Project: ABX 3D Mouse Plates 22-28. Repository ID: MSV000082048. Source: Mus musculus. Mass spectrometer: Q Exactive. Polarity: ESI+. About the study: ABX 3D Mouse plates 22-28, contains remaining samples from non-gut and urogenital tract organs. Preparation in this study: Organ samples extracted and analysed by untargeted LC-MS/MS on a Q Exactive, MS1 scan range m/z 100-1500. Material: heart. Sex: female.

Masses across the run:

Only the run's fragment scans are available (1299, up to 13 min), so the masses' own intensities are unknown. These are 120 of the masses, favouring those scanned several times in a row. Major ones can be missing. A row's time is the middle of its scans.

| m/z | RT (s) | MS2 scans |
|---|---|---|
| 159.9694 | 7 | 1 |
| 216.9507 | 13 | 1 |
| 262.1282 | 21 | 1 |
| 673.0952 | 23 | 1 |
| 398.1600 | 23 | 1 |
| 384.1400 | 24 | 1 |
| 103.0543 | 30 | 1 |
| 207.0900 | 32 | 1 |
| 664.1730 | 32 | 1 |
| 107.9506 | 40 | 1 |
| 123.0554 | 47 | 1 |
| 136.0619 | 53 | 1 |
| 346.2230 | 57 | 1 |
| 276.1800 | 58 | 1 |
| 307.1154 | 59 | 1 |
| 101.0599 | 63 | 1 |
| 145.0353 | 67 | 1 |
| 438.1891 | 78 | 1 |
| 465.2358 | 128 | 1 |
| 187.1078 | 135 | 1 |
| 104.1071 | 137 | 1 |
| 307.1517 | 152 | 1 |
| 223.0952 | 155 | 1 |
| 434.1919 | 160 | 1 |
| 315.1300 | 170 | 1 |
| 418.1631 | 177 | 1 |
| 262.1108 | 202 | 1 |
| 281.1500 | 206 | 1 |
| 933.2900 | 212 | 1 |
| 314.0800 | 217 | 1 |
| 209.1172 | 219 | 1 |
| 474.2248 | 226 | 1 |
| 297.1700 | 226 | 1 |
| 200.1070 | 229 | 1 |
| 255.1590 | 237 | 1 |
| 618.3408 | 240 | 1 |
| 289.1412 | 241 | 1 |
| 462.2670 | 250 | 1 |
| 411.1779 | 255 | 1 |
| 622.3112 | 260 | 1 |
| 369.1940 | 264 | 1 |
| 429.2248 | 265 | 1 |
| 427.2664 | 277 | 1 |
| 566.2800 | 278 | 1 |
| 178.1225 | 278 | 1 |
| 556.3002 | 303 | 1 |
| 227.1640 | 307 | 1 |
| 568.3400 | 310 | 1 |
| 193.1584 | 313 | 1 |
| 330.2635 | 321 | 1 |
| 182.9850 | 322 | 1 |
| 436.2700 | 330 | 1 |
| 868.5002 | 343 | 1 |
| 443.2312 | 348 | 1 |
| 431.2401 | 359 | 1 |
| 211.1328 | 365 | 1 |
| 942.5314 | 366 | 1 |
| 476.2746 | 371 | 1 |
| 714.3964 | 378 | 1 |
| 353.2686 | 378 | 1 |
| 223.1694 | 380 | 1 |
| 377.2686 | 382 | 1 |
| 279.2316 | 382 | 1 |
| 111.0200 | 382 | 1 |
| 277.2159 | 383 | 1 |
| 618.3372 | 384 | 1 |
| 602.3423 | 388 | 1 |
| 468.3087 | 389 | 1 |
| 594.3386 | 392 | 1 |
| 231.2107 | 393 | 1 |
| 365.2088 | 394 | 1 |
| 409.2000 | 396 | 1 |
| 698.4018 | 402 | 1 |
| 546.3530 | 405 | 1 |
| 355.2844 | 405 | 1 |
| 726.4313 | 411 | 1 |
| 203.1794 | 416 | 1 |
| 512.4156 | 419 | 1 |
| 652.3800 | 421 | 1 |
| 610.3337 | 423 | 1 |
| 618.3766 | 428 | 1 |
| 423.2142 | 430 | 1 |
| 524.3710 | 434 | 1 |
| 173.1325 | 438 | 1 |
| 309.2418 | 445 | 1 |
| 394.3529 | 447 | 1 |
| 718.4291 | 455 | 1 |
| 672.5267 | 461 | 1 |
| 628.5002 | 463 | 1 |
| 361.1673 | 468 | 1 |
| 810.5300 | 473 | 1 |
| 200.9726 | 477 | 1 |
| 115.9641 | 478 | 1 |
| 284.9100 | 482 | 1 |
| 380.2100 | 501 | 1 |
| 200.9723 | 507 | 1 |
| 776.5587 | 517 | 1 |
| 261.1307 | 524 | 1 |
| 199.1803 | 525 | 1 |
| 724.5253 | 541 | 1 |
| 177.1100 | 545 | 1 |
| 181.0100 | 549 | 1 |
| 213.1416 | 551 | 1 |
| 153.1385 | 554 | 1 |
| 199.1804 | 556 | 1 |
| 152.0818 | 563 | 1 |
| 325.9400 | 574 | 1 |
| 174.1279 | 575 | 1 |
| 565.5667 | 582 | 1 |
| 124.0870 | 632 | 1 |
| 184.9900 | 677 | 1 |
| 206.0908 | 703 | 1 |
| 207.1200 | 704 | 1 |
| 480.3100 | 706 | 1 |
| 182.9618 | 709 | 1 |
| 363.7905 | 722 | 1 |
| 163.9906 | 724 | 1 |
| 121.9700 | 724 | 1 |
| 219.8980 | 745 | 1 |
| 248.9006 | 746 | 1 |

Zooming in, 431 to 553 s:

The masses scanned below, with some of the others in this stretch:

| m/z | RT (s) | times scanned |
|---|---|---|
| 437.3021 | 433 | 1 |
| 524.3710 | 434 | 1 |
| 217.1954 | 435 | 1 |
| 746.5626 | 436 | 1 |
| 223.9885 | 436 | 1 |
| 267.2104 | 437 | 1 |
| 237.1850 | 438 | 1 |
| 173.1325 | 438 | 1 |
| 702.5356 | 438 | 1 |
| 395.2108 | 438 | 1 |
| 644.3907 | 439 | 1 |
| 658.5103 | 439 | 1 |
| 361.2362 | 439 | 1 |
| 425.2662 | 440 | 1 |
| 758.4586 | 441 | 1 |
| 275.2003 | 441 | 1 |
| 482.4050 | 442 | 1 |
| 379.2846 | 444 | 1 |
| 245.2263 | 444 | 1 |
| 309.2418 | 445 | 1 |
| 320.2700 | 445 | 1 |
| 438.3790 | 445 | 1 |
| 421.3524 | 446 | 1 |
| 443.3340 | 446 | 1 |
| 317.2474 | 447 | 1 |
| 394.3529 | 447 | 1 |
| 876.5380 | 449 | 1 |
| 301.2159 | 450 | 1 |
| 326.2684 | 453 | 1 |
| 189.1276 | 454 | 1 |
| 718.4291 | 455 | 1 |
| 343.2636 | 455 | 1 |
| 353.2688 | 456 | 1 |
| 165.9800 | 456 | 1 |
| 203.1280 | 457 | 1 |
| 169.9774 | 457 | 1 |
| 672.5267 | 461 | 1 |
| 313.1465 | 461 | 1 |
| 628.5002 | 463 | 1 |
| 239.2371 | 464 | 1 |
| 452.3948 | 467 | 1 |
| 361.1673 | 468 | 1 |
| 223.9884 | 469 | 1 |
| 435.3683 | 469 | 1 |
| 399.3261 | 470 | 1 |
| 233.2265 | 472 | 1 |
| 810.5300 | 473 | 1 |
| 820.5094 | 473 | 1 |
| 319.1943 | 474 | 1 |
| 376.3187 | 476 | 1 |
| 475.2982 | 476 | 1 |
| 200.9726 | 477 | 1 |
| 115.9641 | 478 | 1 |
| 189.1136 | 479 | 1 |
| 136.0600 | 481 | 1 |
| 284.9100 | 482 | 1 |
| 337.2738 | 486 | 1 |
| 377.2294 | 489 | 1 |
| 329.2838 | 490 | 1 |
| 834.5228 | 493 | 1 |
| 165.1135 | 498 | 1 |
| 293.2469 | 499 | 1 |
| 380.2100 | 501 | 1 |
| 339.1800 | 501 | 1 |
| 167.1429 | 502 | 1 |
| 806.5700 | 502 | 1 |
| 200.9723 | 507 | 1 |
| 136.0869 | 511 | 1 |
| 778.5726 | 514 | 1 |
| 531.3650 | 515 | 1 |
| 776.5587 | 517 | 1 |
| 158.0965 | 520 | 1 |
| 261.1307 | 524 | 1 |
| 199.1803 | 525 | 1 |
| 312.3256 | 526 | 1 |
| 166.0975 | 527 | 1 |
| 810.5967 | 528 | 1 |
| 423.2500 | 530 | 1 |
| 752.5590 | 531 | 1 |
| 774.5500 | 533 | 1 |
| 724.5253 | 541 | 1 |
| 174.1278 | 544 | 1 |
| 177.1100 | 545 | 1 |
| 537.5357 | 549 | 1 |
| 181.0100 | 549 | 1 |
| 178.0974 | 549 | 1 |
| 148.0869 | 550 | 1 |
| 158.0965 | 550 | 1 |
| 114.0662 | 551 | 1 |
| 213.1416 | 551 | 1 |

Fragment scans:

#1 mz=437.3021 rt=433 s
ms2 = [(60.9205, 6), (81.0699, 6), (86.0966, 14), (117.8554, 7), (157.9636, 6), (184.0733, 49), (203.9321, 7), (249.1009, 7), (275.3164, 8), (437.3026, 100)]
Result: Small ions: 86.0966 C5H12N+, 81.0699 C6H9+.

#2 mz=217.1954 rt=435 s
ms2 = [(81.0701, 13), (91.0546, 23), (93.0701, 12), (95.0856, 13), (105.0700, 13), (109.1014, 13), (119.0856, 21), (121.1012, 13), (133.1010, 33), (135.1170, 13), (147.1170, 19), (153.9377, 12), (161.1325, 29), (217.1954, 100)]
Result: Ion formula C16H25+; adduct and structure open.
Peak assignments: 217.1954 C16H25+ precursor | 161.1325 C12H17+ | 147.1170 C11H15+ | 135.1170 C10H15+ | 133.1010 C10H13+ | 121.1012 C9H13+ | 119.0856 C9H11+ | 109.1014 C8H13+ | 105.0700 C8H9+ | 95.0856 C7H11+ | 93.0701 C7H9+ | 91.0546 C7H7+ | 81.0701 C6H9+

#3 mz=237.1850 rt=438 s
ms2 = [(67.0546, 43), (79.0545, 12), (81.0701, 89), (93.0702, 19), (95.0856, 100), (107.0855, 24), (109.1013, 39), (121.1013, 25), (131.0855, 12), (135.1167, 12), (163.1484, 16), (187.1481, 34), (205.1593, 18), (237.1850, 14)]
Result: Ion formula C15H25O2+; adduct and structure open.
Peak assignments: 237.1850 C15H25O2+ precursor | 205.1593 C14H21O+ | 187.1481 C14H19+ | 163.1484 C12H19+ | 135.1167 C10H15+ | 121.1013 C9H13+ | 109.1013 C8H13+ | 107.0855 C8H11+ | 95.0856 C7H11+ | 93.0702 C7H9+ | 81.0701 C6H9+ | 79.0545 C6H7+ | 67.0546 C5H7+

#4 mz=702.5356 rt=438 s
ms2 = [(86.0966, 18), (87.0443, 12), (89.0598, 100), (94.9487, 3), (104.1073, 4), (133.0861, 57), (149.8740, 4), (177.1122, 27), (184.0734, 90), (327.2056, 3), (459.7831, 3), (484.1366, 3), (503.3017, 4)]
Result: Small ions: 133.0861 C6H13O3+, 89.0598 C4H9O2+, 87.0443 C4H7O2+, 86.0966 C5H12N+. Often a marker: 133.0861 (polyethylene glycol unit), 89.0598 (polyethylene glycol unit); isomers are possible.

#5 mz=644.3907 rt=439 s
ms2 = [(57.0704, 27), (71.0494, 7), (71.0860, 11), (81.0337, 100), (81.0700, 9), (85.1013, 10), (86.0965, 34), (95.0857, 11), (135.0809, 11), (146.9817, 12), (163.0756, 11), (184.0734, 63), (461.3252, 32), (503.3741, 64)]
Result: Tentative composition C33H59NO9P+. This scan alone may not settle the call.
Peak assignments: 503.3741 C31H51O5+ | 461.3252 C28H45O5+ | 184.0734 C5H15NO4P+ | 163.0756 C10H11O2+ | 135.0809 C9H11O+ | 95.0857 C7H11+ | 86.0965 C5H12N+ | 85.1013 C6H13+ | 81.0700 C6H9+ | 81.0337 C5H5O+ | 71.0860 C5H11+ | 71.0494 C4H7O+ | 57.0704 C4H9+

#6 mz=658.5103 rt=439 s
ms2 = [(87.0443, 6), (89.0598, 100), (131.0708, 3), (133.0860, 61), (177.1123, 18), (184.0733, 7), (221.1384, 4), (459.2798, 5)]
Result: Ion C33H72NO11+, likely [M+NH4]+ of C33H68O11; structure open. Likely class: Organooxygen compounds.
Candidates for C33H68O11 [M+NH4]+, with the chance of each: C13-Alcohol-10-ethoxylate, CCCCCCCCCCCCCOCCOCCOCCOCCOCCOCCOCCOCCOCCOCCO, p=23% | CCCCCCCCCCCC(C)OCCOCCOCCOCCOCCOCCOCCOCCOCCOCCO, p=20% | CC(C)CCCCCCCCCCOCCOCCOCCOCCOCCOCCOCCOCCOCCOCCO, p=5% | other, p=52%
Peak assignments: 459.2798 C20H43O11+ | 177.1123 C8H17O4+ | 133.0860 C6H13O3+ | 89.0598 C4H9O2+ | 87.0443 C4H7O2+

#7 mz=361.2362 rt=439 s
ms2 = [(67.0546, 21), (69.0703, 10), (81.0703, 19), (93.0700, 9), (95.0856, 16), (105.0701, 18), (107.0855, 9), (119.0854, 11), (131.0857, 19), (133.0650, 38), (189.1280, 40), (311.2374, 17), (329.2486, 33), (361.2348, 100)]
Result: Tentative composition C20H34NaO4+.
Peak assignments: 361.2348 C20H34NaO4+ precursor | 189.1280 C13H17O+ | 133.0650 C9H9O+ | 131.0857 C10H11+ | 119.0854 C9H11+ | 107.0855 C8H11+ | 105.0701 C8H9+ | 95.0856 C7H11+ | 93.0700 C7H9+ | 81.0703 C6H9+ | 69.0703 C5H9+ | 67.0546 C5H7+

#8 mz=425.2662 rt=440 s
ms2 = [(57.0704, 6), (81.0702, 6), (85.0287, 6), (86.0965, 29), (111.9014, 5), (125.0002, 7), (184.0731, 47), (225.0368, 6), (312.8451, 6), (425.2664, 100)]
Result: Small ions: 86.0965 C5H12N+, 85.0287 C4H5O2+, 81.0702 C6H9+, 57.0704 C4H9+.

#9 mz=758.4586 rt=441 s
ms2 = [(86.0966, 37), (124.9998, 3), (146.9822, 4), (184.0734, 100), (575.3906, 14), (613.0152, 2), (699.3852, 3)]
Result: Small ions: 86.0966 C5H12N+. Ranked ion formulas (unconfirmed): C37H70NNaO11P+ 0.12.

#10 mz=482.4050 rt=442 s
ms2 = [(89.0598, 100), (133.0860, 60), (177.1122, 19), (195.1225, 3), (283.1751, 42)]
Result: Ion C25H56NO7+, likely [M+NH4]+ of C25H52O7; structure open.
Candidates for C25H52O7 [M+NH4]+, with the chance of each: CCCCCCCCCCCCCOCCOCCOCCOCCOCCOCCO, p=27% | CCCCCCCCCCCC(C)OCCOCCOCCOCCOCCOCCO (in silico), p=8% | other, p=65%
Peak assignments: 283.1751 C12H27O7+

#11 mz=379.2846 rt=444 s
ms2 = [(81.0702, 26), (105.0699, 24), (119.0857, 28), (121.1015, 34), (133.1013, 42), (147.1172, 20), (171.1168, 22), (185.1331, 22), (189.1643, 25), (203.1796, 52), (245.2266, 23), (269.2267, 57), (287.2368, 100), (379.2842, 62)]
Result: Ion C23H39O4+, likely [M+H]+ of C23H38O4; structure open. Likely class: Glycerolipids.
Peak assignments: 379.2842 C23H39O4+ precursor | 287.2368 C20H31O+ | 269.2267 C20H29+ | 245.2266 C18H29+ | 203.1796 C15H23+ | 189.1643 C14H21+ | 185.1331 C14H17+ | 171.1168 C13H15+ | 147.1172 C11H15+ | 133.1013 C10H13+ | 121.1015 C9H13+ | 119.0857 C9H11+ | 105.0699 C8H9+ | 81.0702 C6H9+

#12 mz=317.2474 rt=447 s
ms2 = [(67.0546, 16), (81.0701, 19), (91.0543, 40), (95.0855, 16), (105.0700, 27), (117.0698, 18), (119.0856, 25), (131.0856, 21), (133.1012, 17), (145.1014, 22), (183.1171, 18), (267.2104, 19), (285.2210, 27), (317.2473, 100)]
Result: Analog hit: 6-pentadeca-1,3,6,9-tetraenyloxan-2-one | CCCCCC=CCC=CCC=CC=CC1CCCC(=O)O1 | [M+H]+ | delta +14.0157 | +CH2. Likely C21H32O2, observed as [M+H]+. Probably one more CH2 (methylated form or homolog); the site is not known. The formula is firmer than the structure.
Peak assignments: 317.2473 C21H33O2+ precursor | 285.2210 C20H29O+ | 267.2104 C20H27+ | 145.1014 C11H13+ | 133.1012 C10H13+ | 131.0856 C10H11+ | 119.0856 C9H11+ | 117.0698 C9H9+ | 105.0700 C8H9+ | 95.0855 C7H11+ | 91.0543 C7H7+ | 81.0701 C6H9+ | 67.0546 C5H7+

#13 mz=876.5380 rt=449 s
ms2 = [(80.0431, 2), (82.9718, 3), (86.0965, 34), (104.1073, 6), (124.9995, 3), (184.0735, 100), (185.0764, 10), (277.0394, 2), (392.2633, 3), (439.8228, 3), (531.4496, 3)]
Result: Small ions: 104.1073 C5H14NO+, 86.0965 C5H12N+.

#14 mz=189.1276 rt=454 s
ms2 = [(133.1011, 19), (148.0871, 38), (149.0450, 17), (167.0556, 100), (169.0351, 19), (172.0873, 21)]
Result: Ion formula C13H17O+; adduct and structure open. This scan alone may not settle the call.

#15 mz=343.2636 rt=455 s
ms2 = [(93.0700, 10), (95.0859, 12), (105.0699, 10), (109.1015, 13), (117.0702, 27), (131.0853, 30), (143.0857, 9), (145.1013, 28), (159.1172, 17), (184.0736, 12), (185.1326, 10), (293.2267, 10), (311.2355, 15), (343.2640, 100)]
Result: Ranked ion formulas (unconfirmed): C23H35O2+ 0.65. Under C23H35O2+: fragments: 293.2267 C22H29+, 185.1326 C14H17+, 159.1172 C12H15+, 145.1013 C11H13+, 143.0857 C11H11+, 131.0853 C10H11+, 117.0702 C9H9+, 109.1015 C8H13+, 105.0699 C8H9+, 95.0859 C7H11+, 93.0700 C7H9+.

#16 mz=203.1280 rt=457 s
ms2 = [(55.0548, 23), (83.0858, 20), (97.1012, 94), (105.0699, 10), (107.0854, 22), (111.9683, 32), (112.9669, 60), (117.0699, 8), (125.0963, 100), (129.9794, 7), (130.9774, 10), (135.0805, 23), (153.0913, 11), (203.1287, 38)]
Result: Ion C10H19O4+, likely [M+H]+ of C10H18O4; structure open.
Candidates for C10H18O4 [M+H]+, with the chance of each: COC(=O)CCCCCCCC(=O)O, p=52% | Sebacic acid, O=C(O)CCCCCCCCC(=O)O, p=16% | other, p=32%
Peak assignments: 203.1287 C10H19O4+ precursor | 153.0913 C9H13O2+ | 135.0805 C9H11O+ | 125.0963 C8H13O+ | 117.0699 C9H9+ | 107.0854 C8H11+ | 105.0699 C8H9+ | 97.1012 C7H13+ | 83.0858 C6H11+ | 55.0548 C4H7+

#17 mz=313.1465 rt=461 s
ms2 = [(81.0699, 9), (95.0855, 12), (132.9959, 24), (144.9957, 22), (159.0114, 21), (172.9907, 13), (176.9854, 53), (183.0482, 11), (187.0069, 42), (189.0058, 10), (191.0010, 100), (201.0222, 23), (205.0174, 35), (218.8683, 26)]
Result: Small ions: 95.0855 C7H11+, 81.0699 C6H9+.

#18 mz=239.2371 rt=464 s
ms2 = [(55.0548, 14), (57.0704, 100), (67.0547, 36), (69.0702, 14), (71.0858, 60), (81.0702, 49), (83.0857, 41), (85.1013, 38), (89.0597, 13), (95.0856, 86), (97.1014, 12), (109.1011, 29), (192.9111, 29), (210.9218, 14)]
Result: Ion formula C16H31O+; adduct and structure open. Likely class: Fatty Acyls.
Peak assignments: 109.1011 C8H13+ | 97.1014 C7H13+ | 95.0856 C7H11+ | 85.1013 C6H13+ | 83.0857 C6H11+ | 81.0702 C6H9+ | 71.0858 C5H11+ | 69.0702 C5H9+ | 67.0547 C5H7+ | 57.0704 C4H9+ | 55.0548 C4H7+

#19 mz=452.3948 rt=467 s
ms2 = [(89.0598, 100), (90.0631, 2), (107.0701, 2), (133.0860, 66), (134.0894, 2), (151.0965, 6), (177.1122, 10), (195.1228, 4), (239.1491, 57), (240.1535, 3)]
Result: [M+NH4]+ of C24H50O6; probably CCCCCCCCCCCCCCOCCOCCOCCOCCOCCO or a near isomer. Likely class: Organooxygen compounds.
Peak assignments: 239.1491 C10H23O6+ | 195.1228 C8H19O5+ | 151.0965 C6H15O4+

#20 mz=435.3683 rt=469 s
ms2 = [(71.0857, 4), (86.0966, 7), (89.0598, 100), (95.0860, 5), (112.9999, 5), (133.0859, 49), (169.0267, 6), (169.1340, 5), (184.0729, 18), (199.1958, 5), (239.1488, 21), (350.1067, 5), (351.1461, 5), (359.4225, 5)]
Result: Elutes with scan 19, and the two masses fit one molecule, C24H50O6, as [M+NH4]+ there and [M+H]+ here. That would make the ion C24H51O6+.
Candidates for C24H50O6 [M+H]+, with the chance of each: CCCCCCCCCCCCCCOCCOCCOCCOCCOCCO, p=52% | CCCCCCCCCCCCC(C)OCCOCCOCCOCCOCCO (in silico), p=3% | other, p=45%
Peak assignments: 239.1488 C10H23O6+ | 95.0860 C7H11+ | 71.0857 C5H11+

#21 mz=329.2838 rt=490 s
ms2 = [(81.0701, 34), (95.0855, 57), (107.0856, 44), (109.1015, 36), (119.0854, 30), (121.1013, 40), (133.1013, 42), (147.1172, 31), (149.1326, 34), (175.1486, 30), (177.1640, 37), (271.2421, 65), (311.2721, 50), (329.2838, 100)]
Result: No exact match. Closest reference: 24(S)-hydroxycholesterol, CC(C)C(O)CCC(C)C1CCC2C3CC=C4CC(O)CCC4(C)C3CCC12C ([M+H-H2O]+ 385.3465), shifted by -56.0626 (-C4H8). That gives C23H37O+. The link is tentative.
Peak assignments: 329.2838 C23H37O+ precursor | 311.2721 C23H35+ | 177.1640 C13H21+ | 175.1486 C13H19+ | 149.1326 C11H17+ | 147.1172 C11H15+ | 133.1013 C10H13+ | 121.1013 C9H13+ | 119.0854 C9H11+ | 109.1015 C8H13+ | 107.0856 C8H11+ | 95.0855 C7H11+ | 81.0701 C6H9+

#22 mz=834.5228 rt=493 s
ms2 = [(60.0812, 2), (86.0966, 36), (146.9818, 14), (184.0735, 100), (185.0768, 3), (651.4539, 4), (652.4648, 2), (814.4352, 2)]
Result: Tentative composition C44H78NNaO10P+. This ion alone may not settle the call.
Peak assignments: 146.9818 C2H5NaO4P+ | 86.0966 C5H12N+

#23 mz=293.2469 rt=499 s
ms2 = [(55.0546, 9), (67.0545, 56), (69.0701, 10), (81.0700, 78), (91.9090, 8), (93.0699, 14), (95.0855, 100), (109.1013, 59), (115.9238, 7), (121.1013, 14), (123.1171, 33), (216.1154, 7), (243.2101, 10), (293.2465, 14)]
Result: Ion formula C19H33O2+; adduct and structure open.
Peak assignments: 293.2465 C19H33O2+ precursor | 243.2101 C18H27+ | 123.1171 C9H15+ | 121.1013 C9H13+ | 109.1013 C8H13+ | 95.0855 C7H11+ | 93.0699 C7H9+ | 81.0700 C6H9+ | 69.0701 C5H9+ | 67.0545 C5H7+ | 55.0546 C4H7+

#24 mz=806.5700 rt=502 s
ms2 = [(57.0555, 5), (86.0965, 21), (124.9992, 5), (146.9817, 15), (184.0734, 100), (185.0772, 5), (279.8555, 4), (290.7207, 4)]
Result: [M+H]+ of PC 38:6, C46H80NO8P.
Peak assignments: 184.0734 C5H15NO4P+ | 124.9992 C2H6O4P+ | 86.0965 C5H12N+

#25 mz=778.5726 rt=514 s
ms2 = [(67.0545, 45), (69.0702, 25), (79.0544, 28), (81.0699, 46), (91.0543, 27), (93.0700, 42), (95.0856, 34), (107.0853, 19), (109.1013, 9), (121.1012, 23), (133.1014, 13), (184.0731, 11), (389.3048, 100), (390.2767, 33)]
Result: Tentative composition C45H81NO7P+. Likely class: Glycerophospholipids.
Peak assignments: 390.2767 C20H41NO4P+ | 389.3048 C25H41O3+ | 184.0731 C5H15NO4P+ | 133.1014 C10H13+ | 121.1012 C9H13+ | 109.1013 C8H13+ | 107.0853 C8H11+ | 95.0856 C7H11+ | 93.0700 C7H9+ | 91.0543 C7H7+ | 81.0699 C6H9+ | 79.0544 C6H7+ | 69.0702 C5H9+ | 67.0545 C5H7+

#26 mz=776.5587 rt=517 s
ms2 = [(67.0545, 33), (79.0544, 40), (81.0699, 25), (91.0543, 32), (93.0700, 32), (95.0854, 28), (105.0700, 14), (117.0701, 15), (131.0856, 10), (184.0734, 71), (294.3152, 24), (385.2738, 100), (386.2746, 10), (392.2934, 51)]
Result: Tentative composition C45H79NO7P+. Likely class: Glycerophospholipids.
Peak assignments: 385.2738 C25H37O3+ | 294.3152 C20H40N+ | 184.0734 C5H15NO4P+ | 131.0856 C10H11+ | 117.0701 C9H9+ | 105.0700 C8H9+ | 95.0854 C7H11+ | 93.0700 C7H9+ | 91.0543 C7H7+ | 81.0699 C6H9+ | 79.0544 C6H7+ | 67.0545 C5H7+

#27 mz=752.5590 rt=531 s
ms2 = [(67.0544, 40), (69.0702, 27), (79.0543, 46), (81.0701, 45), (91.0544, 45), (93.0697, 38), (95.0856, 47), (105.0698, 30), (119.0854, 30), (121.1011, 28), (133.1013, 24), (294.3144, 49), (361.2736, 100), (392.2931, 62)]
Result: Ion formula C43H79NO7P+; adduct and structure open. Likely class: Glycerophospholipids.
Peak assignments: 392.2931 C20H43NO4P+ | 361.2736 C23H37O3+ | 294.3144 C20H40N+ | 133.1013 C10H13+ | 121.1011 C9H13+ | 119.0854 C9H11+ | 105.0698 C8H9+ | 95.0856 C7H11+ | 93.0697 C7H9+ | 91.0544 C7H7+ | 81.0701 C6H9+ | 79.0543 C6H7+ | 69.0702 C5H9+ | 67.0544 C5H7+

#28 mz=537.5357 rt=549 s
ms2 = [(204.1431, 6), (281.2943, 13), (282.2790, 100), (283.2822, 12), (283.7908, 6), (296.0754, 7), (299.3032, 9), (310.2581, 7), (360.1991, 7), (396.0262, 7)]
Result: [M+H]+ of C34H68N2O2; a weak lead is N-[2-(hexadecanoylamino)ethyl]hexadecanamide, CCCCCCCCCCCCCCCC(=O)NCCNC(=O)CCCCCCCCCCCCCCC or something close to it. Likely class: Fatty Acyls. This scan alone may not settle the call.
Peak assignments: 282.2790 C18H36NO+ | 281.2943 C18H37N2+

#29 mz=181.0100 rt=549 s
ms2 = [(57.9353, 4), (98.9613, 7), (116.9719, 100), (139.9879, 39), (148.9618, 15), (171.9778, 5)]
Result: Reads as inorganic or metal-containing ion.

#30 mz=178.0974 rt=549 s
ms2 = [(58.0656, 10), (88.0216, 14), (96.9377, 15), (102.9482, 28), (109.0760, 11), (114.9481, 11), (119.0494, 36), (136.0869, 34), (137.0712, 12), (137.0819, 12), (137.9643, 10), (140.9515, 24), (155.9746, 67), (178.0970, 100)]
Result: Tentative composition C9H12N3O+. The call may need more than this one scan.

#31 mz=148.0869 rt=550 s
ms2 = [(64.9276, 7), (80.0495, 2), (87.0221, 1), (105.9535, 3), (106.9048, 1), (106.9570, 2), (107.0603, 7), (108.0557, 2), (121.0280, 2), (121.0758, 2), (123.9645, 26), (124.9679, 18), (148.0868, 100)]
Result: Ion C8H10N3+, likely [M+H]+ of C8H9N3; structure open.

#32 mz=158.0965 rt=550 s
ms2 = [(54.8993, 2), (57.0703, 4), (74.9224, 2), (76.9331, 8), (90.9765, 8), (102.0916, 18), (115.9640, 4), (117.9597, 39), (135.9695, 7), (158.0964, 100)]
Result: Reads as inorganic or metal-containing ion. This scan alone may not settle the call.

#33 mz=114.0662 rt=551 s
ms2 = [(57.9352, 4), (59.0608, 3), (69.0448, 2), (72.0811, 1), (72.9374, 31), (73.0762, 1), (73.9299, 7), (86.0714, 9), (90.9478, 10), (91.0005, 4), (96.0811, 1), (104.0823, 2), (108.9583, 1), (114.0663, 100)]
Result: Ion formula C4H8N3O+; adduct and structure open.

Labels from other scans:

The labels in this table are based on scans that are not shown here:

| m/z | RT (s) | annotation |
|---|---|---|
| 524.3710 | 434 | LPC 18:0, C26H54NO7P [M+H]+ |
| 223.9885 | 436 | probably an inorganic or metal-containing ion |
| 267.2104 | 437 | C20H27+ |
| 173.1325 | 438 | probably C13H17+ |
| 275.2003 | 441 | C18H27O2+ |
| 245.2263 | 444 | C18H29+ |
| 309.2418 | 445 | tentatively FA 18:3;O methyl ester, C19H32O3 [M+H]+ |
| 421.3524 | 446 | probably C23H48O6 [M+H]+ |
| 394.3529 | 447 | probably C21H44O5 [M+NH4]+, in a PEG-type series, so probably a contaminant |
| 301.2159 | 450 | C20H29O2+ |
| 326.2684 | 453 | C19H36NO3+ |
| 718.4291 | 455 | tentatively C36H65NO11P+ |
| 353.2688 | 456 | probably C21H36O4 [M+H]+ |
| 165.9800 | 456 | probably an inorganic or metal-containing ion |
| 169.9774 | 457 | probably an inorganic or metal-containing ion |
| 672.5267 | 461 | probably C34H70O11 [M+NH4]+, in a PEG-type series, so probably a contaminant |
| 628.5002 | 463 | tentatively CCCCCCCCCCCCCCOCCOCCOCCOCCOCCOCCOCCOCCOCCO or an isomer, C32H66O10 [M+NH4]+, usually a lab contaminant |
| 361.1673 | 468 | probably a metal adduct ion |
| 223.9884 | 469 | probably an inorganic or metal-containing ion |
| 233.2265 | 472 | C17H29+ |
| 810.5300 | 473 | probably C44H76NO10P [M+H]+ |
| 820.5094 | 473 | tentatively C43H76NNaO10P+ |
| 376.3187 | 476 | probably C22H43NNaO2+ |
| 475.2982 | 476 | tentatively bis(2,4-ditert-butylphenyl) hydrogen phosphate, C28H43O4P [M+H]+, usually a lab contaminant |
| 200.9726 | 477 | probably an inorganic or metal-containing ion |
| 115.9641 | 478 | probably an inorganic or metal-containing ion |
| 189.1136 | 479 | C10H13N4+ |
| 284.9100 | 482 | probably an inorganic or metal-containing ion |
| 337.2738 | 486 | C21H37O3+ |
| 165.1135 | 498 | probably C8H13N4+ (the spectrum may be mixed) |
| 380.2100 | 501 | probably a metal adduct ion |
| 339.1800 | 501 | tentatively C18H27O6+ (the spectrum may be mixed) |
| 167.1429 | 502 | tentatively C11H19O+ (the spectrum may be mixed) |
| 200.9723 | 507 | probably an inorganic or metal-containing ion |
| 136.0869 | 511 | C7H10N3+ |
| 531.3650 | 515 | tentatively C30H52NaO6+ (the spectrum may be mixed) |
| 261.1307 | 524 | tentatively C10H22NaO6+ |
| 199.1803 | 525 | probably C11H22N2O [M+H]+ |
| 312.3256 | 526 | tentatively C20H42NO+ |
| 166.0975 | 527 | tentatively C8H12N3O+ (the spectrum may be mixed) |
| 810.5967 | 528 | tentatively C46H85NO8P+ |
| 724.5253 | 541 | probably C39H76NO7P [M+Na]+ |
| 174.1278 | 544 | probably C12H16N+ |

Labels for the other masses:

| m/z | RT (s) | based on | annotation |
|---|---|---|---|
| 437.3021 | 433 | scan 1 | not assigned |
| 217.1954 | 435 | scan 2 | C16H25+ |
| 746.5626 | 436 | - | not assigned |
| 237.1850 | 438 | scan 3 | C15H25O2+ |
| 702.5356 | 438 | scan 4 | not assigned |
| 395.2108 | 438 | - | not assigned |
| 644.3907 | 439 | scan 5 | tentatively C33H59NO9P+ |
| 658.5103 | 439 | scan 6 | probably C33H68O11 [M+NH4]+ |
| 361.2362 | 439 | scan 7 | tentatively C20H34NaO4+ |
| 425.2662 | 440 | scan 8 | not assigned |
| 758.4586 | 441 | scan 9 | not assigned |
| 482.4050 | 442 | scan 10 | probably C25H52O7 [M+NH4]+, in a PEG-type series, so probably a contaminant |
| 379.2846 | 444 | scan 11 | probably C23H38O4 [M+H]+ |
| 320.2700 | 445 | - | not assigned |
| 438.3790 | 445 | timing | probably [M+NH4]+ of the molecule that gives 421.3524 (C23H48O6) |
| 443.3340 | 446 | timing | probably [M+Na]+ of the molecule that gives 421.3524 (C23H48O6) |
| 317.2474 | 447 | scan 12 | probably C21H32O2 [M+H]+ |
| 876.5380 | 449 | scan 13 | not assigned |
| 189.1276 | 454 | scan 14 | probably C13H17O+ |
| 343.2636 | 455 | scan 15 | not assigned |
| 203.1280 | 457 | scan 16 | probably C10H18O4 [M+H]+ |
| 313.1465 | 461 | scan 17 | not assigned |
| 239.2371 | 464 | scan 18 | C16H31O+ |
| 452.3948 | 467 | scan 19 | likely CCCCCCCCCCCCCCOCCOCCOCCOCCOCCO or an isomer, C24H50O6 [M+NH4]+, usually a lab contaminant |
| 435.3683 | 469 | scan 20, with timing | probably [M+H]+ of the molecule that gives 452.3948 (likely CCCCCCCCCCCCCCOCCOCCOCCOCCOCCO or an isomer), usually a lab contaminant |
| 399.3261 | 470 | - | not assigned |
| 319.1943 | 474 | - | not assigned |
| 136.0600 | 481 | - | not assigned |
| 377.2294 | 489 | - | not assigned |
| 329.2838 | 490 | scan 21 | C23H37O+ |
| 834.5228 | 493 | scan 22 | tentatively C44H78NNaO10P+ |
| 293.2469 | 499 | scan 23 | C19H33O2+ |
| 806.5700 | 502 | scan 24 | PC 38:6, C46H80NO8P [M+H]+ |
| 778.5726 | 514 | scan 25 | tentatively C45H81NO7P+ |
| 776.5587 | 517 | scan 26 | tentatively C45H79NO7P+ |
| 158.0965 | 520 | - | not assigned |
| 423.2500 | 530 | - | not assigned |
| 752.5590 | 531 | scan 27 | C43H79NO7P+ |
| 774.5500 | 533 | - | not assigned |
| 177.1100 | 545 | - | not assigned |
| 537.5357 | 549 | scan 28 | tentatively N-[2-(hexadecanoylamino)ethyl]hexadecanamide or an isomer, C34H68N2O2 [M+H]+, usually a lab contaminant |
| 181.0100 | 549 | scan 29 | probably an inorganic or metal-containing ion |
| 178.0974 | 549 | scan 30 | tentatively C9H12N3O+ |
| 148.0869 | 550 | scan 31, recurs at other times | probably C8H9N3 [M+H]+ (perhaps background, or a peak's tail) |
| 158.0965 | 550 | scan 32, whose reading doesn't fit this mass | not assigned |
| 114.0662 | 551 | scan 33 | probably C4H8N3O+ |
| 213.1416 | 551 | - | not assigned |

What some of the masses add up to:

- At 446 s, 3 masses probably come from one molecule, C23H48O6: 421.3524 [M+H]+, 443.3340 [M+Na]+ and 438.3790 [M+NH4]+.
- At 467 s, 2 masses probably come from one molecule, likely CCCCCCCCCCCCCCOCCOCCOCCOCCOCCO or an isomer (C24H50O6), usually a lab contaminant: 452.3948 [M+NH4]+ and 435.3683 [M+H]+.